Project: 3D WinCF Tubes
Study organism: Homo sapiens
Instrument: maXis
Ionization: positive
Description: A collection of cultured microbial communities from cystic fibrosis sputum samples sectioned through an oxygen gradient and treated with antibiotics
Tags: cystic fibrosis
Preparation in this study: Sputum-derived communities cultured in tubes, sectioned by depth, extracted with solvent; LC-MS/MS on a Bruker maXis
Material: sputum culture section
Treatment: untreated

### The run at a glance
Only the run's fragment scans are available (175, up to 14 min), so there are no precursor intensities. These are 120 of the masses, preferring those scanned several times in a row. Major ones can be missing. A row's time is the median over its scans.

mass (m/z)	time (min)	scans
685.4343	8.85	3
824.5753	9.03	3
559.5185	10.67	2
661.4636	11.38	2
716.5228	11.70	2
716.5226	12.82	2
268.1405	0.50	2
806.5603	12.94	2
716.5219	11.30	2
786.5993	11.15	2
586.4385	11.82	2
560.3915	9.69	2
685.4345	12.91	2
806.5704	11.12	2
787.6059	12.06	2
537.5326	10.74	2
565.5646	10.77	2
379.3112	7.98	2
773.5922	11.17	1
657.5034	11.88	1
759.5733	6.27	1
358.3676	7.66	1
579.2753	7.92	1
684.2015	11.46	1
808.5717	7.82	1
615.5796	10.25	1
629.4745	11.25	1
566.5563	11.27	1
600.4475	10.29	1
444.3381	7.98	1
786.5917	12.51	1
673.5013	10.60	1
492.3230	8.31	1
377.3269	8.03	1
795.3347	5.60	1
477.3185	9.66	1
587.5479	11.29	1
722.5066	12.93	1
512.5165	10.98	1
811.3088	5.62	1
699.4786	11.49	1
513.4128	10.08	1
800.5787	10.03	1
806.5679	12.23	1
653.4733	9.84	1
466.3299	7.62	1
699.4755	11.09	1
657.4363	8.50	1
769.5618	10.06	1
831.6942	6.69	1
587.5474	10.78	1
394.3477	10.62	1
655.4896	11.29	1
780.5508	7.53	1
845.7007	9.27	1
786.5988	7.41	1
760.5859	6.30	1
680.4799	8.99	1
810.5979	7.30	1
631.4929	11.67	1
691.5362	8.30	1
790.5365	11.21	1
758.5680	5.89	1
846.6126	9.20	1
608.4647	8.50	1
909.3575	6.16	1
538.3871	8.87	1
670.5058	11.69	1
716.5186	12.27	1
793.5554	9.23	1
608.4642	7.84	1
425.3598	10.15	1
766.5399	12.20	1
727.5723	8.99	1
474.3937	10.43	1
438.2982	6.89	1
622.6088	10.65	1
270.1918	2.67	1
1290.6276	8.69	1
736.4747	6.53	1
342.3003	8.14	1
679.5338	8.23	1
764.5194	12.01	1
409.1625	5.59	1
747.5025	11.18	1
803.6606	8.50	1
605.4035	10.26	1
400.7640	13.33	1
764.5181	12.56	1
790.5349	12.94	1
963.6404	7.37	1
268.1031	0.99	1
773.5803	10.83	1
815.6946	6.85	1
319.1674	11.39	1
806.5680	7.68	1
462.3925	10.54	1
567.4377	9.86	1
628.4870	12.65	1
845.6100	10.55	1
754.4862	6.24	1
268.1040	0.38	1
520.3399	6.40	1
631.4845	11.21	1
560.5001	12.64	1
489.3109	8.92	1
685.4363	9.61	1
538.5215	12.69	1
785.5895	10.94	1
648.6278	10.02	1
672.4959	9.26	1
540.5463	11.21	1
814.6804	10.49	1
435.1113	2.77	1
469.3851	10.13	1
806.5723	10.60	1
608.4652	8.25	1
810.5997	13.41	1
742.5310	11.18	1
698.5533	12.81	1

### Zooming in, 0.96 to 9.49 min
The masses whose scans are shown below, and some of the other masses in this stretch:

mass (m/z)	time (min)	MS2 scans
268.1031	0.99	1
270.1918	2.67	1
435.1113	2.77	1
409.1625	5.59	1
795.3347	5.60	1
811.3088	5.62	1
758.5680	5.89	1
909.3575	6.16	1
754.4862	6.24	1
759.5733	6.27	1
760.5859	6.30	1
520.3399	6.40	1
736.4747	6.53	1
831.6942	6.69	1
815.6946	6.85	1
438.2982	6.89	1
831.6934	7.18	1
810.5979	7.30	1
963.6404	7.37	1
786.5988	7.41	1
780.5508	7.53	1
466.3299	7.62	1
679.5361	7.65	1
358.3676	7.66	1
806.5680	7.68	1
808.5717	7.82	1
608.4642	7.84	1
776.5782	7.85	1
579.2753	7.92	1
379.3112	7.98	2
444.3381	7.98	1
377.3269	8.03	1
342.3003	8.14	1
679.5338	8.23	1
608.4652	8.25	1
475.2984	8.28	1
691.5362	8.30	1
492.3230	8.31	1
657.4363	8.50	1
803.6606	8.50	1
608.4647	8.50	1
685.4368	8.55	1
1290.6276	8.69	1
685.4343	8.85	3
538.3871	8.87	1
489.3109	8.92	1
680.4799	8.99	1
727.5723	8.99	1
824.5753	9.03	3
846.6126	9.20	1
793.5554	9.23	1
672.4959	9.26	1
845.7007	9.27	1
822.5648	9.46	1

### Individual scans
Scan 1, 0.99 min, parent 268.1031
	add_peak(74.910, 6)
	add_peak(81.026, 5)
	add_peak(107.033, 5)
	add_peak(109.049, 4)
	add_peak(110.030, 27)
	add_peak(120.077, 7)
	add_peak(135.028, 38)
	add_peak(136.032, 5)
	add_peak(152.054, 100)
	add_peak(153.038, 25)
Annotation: C10H14N5O4+; most likely C10H13N5O4 as [M+H]+. No structure assigned. A better scan would help confirm this. (p = 0.78).
Ranked candidates for C10H13N5O4 [M+H]+:
Nc1nc(=O)c2ncn(C3OC(CO)CC3O)c2[nH]1 11%
Oxetanocin G, N=c1nc(O)c2ncn(C3OC(CO)C3CO)c2[nH]1 4%
2'-Deoxyguanosine, N=c1nc(O)c2ncn(C3CC(O)C(CO)O3)c2[nH]1 3%
other 82%
Peak assignments:
107.033: C3H7O4+
109.049: C3H9O4+
120.077: C3H10N3O2+

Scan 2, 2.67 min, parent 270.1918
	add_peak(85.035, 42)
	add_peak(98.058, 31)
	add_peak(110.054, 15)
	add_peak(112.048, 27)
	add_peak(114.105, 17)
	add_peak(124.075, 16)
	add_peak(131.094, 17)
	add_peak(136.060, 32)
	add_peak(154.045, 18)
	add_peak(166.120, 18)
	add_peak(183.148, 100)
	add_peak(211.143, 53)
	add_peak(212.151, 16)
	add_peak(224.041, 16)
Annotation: Formula: undetermined. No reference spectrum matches.

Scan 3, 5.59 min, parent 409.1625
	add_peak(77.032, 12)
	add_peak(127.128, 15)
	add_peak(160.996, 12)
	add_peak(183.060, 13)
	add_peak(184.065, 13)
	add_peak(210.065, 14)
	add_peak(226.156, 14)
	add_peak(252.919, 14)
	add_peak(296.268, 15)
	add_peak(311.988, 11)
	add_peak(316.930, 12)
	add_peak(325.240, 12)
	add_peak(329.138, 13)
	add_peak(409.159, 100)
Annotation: Best ion formula, uncertain: C22H26NaO6+. A better scan would help confirm this. Much of the strong signal is not assigned to this ion.

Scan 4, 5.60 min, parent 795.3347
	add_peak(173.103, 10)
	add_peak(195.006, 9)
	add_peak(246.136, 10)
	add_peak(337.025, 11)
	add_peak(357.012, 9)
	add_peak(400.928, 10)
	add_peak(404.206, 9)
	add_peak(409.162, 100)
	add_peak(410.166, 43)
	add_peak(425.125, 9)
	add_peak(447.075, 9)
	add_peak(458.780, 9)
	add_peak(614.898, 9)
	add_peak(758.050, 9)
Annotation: Best ion formula, uncertain: C44H52NaO12+. This ion alone may not settle the call. (p = 0.67).
Peak assignments:
425.125: C23H21O8+

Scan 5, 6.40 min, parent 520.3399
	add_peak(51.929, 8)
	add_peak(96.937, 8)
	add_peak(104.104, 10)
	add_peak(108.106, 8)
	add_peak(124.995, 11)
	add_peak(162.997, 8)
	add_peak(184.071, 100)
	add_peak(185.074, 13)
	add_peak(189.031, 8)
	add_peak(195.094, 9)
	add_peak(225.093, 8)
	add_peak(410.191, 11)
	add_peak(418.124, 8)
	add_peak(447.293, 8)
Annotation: A weak lead: LPC 18:2, C26H50NO7P, [M+H]+. (p = 0.57).
Peak assignments:
189.031: C7H10O4P+

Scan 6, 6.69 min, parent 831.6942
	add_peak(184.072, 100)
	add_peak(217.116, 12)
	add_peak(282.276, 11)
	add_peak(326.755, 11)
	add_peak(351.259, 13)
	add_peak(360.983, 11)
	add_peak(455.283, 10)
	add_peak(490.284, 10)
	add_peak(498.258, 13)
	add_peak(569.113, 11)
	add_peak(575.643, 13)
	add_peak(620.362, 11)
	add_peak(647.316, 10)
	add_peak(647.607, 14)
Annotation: A weak lead: SM 42:0;O4, C47H97N2O8P, [M+H-H2O]+. (p = 0.57).
Peak assignments:
217.116: C9H17N2O4+
575.643: C41H83+

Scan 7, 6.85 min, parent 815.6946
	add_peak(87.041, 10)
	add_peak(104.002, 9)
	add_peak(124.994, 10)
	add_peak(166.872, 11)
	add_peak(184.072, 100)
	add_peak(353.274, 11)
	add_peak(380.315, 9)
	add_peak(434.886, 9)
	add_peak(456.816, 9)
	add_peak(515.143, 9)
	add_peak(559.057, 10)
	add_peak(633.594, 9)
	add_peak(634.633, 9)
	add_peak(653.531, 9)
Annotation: A weak lead: SM 42:1;O2, C47H95N2O6P, [M+H]+. (p = 0.57).
Peak assignments:
380.315: C23H42NO3+

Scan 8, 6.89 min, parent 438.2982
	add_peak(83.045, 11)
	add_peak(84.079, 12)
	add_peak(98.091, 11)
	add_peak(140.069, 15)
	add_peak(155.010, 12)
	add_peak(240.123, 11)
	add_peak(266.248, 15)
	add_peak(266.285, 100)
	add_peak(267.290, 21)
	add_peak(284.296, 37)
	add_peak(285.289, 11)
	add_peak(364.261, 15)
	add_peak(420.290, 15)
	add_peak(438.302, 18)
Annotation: A weak lead: LPE O-16:1, C21H44NO6P, [M+H]+. (p = 0.57).
Peak assignments:
140.069: C7H10NO2+
155.010: C3H8O5P+
266.248: C17H32NO+
266.285: C18H36N+
284.296: C18H38NO+
364.261: C18H39NO4P+ (C3H6O2 lost)

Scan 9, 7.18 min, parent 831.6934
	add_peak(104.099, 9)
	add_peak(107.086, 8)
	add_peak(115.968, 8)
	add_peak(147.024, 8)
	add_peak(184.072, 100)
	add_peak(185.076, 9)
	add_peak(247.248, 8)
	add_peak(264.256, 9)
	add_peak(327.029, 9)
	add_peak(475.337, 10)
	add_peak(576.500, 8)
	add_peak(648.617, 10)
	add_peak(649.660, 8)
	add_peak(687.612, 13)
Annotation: Best ion formula, uncertain: C47H96N2O7P+.
Peak assignments:
107.086: C8H11+
649.660: C42H85N2O2+

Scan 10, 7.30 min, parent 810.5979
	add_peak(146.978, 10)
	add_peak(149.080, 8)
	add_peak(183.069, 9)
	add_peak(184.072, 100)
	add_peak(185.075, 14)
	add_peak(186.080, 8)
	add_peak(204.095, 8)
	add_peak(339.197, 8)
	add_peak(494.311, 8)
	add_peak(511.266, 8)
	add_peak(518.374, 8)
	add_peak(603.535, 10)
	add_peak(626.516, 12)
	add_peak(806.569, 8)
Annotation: C46H85NO8P+; most likely C46H84NO8P as [M+H]+. No structure assigned. (p = 0.95).
Peak assignments:
149.080: C6H13O4+
518.374: C31H53NO3P+
603.535: C39H71O4+

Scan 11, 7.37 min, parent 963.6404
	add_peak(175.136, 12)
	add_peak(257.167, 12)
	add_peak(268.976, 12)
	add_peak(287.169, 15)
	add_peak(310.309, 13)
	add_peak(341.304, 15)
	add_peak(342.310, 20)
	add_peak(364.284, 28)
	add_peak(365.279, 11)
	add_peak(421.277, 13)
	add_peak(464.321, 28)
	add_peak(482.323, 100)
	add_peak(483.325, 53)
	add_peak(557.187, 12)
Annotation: Best ion formula, uncertain: C46H97N2O14P2+. A better scan would help confirm this. (p = 0.71).
Peak assignments:
310.309: C20H40NO+
364.284: C22H38NO3+
557.187: C17H39N2O14P2+

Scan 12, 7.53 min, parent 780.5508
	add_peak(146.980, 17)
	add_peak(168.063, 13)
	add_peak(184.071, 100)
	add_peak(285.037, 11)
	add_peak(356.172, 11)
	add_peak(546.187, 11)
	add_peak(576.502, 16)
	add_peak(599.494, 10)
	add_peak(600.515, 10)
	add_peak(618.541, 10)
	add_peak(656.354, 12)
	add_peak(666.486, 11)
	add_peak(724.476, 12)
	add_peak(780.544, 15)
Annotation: Probably PC 36:5, C44H78NO8P, as [M+H]+. (p = 0.74)

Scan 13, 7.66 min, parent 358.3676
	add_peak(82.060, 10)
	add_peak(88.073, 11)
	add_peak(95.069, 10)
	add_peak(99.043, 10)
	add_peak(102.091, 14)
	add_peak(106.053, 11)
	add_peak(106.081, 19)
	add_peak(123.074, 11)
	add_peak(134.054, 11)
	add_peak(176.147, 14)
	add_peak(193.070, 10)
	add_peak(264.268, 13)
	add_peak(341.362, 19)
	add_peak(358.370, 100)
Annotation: Best ion formula, uncertain: C22H48NO2+.

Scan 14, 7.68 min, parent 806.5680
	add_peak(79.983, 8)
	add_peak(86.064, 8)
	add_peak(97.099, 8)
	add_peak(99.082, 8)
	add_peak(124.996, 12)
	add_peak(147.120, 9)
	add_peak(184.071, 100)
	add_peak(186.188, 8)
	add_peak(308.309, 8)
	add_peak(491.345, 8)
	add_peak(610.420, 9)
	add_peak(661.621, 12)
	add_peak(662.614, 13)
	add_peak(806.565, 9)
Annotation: Composition C46H81NO8P+; not identified further.

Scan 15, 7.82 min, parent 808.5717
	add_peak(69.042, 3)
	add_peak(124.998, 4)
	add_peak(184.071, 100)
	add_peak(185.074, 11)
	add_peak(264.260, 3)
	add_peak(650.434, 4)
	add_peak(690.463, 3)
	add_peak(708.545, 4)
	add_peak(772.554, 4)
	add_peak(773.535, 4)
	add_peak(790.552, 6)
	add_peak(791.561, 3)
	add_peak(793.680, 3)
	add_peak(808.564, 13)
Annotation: C42H83NO11P+; most likely C42H82NO11P as [M+H]+. No structure assigned. (p = 0.72).
Ranked candidates for C42H82NO11P [M+H]+:
CCCCCCCCCCCCCCCC(=O)OCC(COP(=O)([O-])OCC[N+](C)(C)C)OC(=O)CCCCCCCC1OOC(CCCCCCCC)O1 44%
other 56%
Peak assignments:
790.552: C42H81NO10P+ (H2O lost)
808.564: C42H83NO11P+ precursor

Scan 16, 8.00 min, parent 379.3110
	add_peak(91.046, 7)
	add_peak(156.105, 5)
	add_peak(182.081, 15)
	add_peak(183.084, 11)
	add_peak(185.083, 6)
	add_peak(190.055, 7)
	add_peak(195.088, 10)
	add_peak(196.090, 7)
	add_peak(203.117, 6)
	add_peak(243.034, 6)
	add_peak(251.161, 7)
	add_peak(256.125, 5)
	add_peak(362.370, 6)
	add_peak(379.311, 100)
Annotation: Best ion formula, uncertain: C24H40N2Na+. A better scan would help confirm this.

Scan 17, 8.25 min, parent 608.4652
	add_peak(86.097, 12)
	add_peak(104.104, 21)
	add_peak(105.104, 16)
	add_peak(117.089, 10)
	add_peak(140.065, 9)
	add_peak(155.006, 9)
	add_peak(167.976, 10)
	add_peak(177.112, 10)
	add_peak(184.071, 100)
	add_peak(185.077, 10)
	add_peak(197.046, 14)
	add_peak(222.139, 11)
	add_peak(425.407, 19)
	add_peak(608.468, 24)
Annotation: C32H67NO7P+; most likely C32H66NO7P as [M+H]+. No structure assigned. (p = 0.81).
Peak assignments:
86.097: C5H12N+
608.468: C32H67NO7P+ precursor

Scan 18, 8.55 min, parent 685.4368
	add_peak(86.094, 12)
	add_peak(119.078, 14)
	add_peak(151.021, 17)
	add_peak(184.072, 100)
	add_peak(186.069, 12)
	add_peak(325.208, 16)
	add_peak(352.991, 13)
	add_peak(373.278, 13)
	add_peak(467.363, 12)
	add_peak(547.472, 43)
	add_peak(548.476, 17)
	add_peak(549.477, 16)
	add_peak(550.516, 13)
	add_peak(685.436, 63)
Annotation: Formula: undetermined. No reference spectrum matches.

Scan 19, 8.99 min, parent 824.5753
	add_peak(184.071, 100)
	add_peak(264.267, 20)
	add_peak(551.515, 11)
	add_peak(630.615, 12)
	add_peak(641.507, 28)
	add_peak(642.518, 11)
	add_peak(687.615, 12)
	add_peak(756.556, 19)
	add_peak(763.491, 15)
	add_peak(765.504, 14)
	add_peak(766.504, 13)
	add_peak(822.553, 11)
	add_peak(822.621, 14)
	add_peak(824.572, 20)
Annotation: Best ion formula, uncertain: C46H83NO9P+. (p = 0.57).
Peak assignments:
264.267: C18H34N+
551.515: C39H67O+
630.615: C42H80NO2+
756.556: C42H79NO8P+ (C4H4O lost)
765.504: C43H74O9P+ (C3H9N lost)
766.504: C42H73NO9P+ (C4H10 lost)
824.572: C46H83NO9P+ precursor

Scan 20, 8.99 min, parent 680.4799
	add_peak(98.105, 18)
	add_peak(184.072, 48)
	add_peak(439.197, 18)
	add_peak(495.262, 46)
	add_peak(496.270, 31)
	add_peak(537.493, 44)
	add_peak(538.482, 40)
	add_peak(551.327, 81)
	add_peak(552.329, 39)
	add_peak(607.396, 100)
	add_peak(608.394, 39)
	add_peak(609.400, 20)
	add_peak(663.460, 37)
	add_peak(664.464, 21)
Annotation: Best ion formula, uncertain: C42H67NO4P+. A better scan would help confirm this.

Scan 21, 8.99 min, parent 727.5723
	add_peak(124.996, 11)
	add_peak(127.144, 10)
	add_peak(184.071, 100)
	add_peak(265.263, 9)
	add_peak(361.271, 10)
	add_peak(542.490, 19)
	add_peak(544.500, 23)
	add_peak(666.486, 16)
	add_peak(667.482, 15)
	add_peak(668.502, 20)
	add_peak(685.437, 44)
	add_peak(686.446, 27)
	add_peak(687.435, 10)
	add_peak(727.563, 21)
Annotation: Probably SM 36:3;O2, C41H79N2O6P, as [M+H]+. (p = 0.72).
Peak assignments:
265.263: C17H33N2+
542.490: C36H64NO2+
668.502: C38H71NO6P+ (C3H9N lost)

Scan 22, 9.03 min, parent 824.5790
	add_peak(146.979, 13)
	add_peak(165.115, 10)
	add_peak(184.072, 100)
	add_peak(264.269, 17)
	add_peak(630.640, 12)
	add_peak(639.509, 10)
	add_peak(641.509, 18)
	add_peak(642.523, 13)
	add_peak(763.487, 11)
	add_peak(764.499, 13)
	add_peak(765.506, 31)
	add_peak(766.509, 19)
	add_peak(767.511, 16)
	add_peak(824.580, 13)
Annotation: Probably PC 38:5;O, C46H82NO9P, as [M+H]+. (p = 0.74).
Peak assignments:
264.269: C18H34N+
765.506: C43H74O9P+ (C3H9N lost)

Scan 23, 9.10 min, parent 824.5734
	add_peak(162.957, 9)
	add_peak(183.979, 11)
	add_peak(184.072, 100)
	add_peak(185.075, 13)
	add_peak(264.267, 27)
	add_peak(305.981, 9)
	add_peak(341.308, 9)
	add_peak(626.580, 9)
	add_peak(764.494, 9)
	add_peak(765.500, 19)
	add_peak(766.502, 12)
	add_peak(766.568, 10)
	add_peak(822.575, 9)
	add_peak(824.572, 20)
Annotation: C46H83NO9P+; most likely C46H82NO9P as [M+H]+. No structure assigned. A better scan would help confirm this. (p = 0.74).
Peak assignments:
264.267: C18H34N+
765.500: C43H74O9P+ (C3H9N lost)
766.502: C42H73NO9P+ (C4H10 lost)
766.568: C44H81NO7P+ (C2H2O2 lost)
824.572: C46H83NO9P+ precursor

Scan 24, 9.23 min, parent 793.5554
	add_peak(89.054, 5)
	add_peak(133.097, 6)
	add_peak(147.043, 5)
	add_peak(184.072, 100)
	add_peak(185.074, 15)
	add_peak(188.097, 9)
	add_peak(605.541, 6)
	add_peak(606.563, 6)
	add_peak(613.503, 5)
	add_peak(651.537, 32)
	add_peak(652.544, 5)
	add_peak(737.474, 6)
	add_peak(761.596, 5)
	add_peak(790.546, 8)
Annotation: Best ion formula, uncertain: C45H79NO8P+. What was isolated is the M+1 isotope of that ion. (p = 0.72)

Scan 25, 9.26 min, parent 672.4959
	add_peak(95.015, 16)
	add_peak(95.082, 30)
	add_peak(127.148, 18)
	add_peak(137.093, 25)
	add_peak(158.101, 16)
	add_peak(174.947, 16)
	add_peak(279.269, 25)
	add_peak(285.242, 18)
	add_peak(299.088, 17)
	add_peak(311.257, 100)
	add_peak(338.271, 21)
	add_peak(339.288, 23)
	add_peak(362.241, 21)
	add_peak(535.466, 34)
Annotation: Best ion formula, uncertain: C37H71NO7P+. (p = 0.72).
Peak assignments:
127.148: C9H19+
279.269: C19H35O+
285.242: C17H33O3+
311.257: C19H35O3+
339.288: C21H39O3+
362.241: C18H37NO4P+

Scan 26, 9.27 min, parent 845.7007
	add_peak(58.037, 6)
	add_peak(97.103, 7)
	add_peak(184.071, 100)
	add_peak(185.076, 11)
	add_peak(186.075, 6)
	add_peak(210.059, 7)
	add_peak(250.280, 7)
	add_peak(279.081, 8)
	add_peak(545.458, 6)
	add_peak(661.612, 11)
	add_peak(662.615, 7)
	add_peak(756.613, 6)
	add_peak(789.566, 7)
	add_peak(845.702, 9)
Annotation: Best ion formula, uncertain: C48H96N2O7P+. What was isolated is the M+2 isotope of that ion.

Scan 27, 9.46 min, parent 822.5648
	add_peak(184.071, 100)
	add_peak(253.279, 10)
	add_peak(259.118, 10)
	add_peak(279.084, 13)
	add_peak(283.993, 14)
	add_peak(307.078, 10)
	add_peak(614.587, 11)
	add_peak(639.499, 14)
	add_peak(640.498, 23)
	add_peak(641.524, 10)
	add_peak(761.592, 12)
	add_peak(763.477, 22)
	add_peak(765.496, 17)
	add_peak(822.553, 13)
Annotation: Best ion formula, uncertain: C46H81NO9P+. (p = 0.57).
Peak assignments:
259.118: C12H19O6+
283.993: C10H7NO7P+
614.587: C41H76NO2+
822.553: C46H81NO9P+ precursor

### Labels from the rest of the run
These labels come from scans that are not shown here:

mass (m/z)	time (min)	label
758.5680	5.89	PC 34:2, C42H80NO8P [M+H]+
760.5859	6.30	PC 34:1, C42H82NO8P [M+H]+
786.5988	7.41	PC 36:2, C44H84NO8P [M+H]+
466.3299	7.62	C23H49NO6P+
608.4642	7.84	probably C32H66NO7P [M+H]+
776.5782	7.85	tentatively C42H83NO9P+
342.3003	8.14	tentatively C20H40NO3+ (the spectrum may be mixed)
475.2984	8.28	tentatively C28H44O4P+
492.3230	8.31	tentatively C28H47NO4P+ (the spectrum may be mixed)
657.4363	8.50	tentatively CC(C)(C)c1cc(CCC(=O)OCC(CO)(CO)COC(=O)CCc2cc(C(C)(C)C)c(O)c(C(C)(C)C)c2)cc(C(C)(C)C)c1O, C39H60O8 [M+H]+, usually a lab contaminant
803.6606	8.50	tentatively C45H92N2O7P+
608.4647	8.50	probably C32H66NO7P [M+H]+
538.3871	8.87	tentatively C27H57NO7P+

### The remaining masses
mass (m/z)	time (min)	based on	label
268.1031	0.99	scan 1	probably C10H13N5O4 [M+H]+
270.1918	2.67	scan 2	unassigned
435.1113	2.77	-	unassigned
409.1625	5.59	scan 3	tentatively C22H26NaO6+ (the spectrum may be mixed)
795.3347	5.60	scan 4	tentatively C44H52NaO12+
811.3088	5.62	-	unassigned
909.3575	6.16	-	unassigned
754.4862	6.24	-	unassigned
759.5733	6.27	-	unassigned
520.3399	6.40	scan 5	tentatively LPC 18:2, C26H50NO7P [M+H]+
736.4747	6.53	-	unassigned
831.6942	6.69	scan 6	tentatively SM 42:0;O4, C47H97N2O8P [M+H-H2O]+
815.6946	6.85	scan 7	tentatively SM 42:1;O2, C47H95N2O6P [M+H]+
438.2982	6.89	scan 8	tentatively LPE O-16:1, C21H44NO6P [M+H]+
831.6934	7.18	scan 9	tentatively C47H96N2O7P+
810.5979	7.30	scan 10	probably C46H84NO8P [M+H]+
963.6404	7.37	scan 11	tentatively C46H97N2O14P2+
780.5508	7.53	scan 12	likely PC 36:5, C44H78NO8P [M+H]+
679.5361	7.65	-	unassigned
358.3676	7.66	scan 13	tentatively C22H48NO2+
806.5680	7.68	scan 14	probably C46H81NO8P+
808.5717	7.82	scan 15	probably C42H82NO11P [M+H]+
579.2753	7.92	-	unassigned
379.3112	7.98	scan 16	tentatively C24H40N2Na+
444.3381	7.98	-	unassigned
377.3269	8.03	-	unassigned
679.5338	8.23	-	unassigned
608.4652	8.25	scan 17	probably C32H66NO7P [M+H]+
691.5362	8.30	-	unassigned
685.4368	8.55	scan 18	unassigned
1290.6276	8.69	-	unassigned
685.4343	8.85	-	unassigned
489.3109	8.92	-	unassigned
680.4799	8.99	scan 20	tentatively C42H67NO4P+
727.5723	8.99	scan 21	likely SM 36:3;O2, C41H79N2O6P [M+H]+
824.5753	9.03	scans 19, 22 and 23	likely PC 38:5;O, C46H82NO9P [M+H]+
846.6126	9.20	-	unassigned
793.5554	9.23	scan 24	perhaps an isotope peak of C45H79NO8P+
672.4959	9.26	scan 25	tentatively C37H71NO7P+
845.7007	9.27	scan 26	perhaps an isotope peak of C48H96N2O7P+
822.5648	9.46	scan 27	tentatively C46H81NO9P+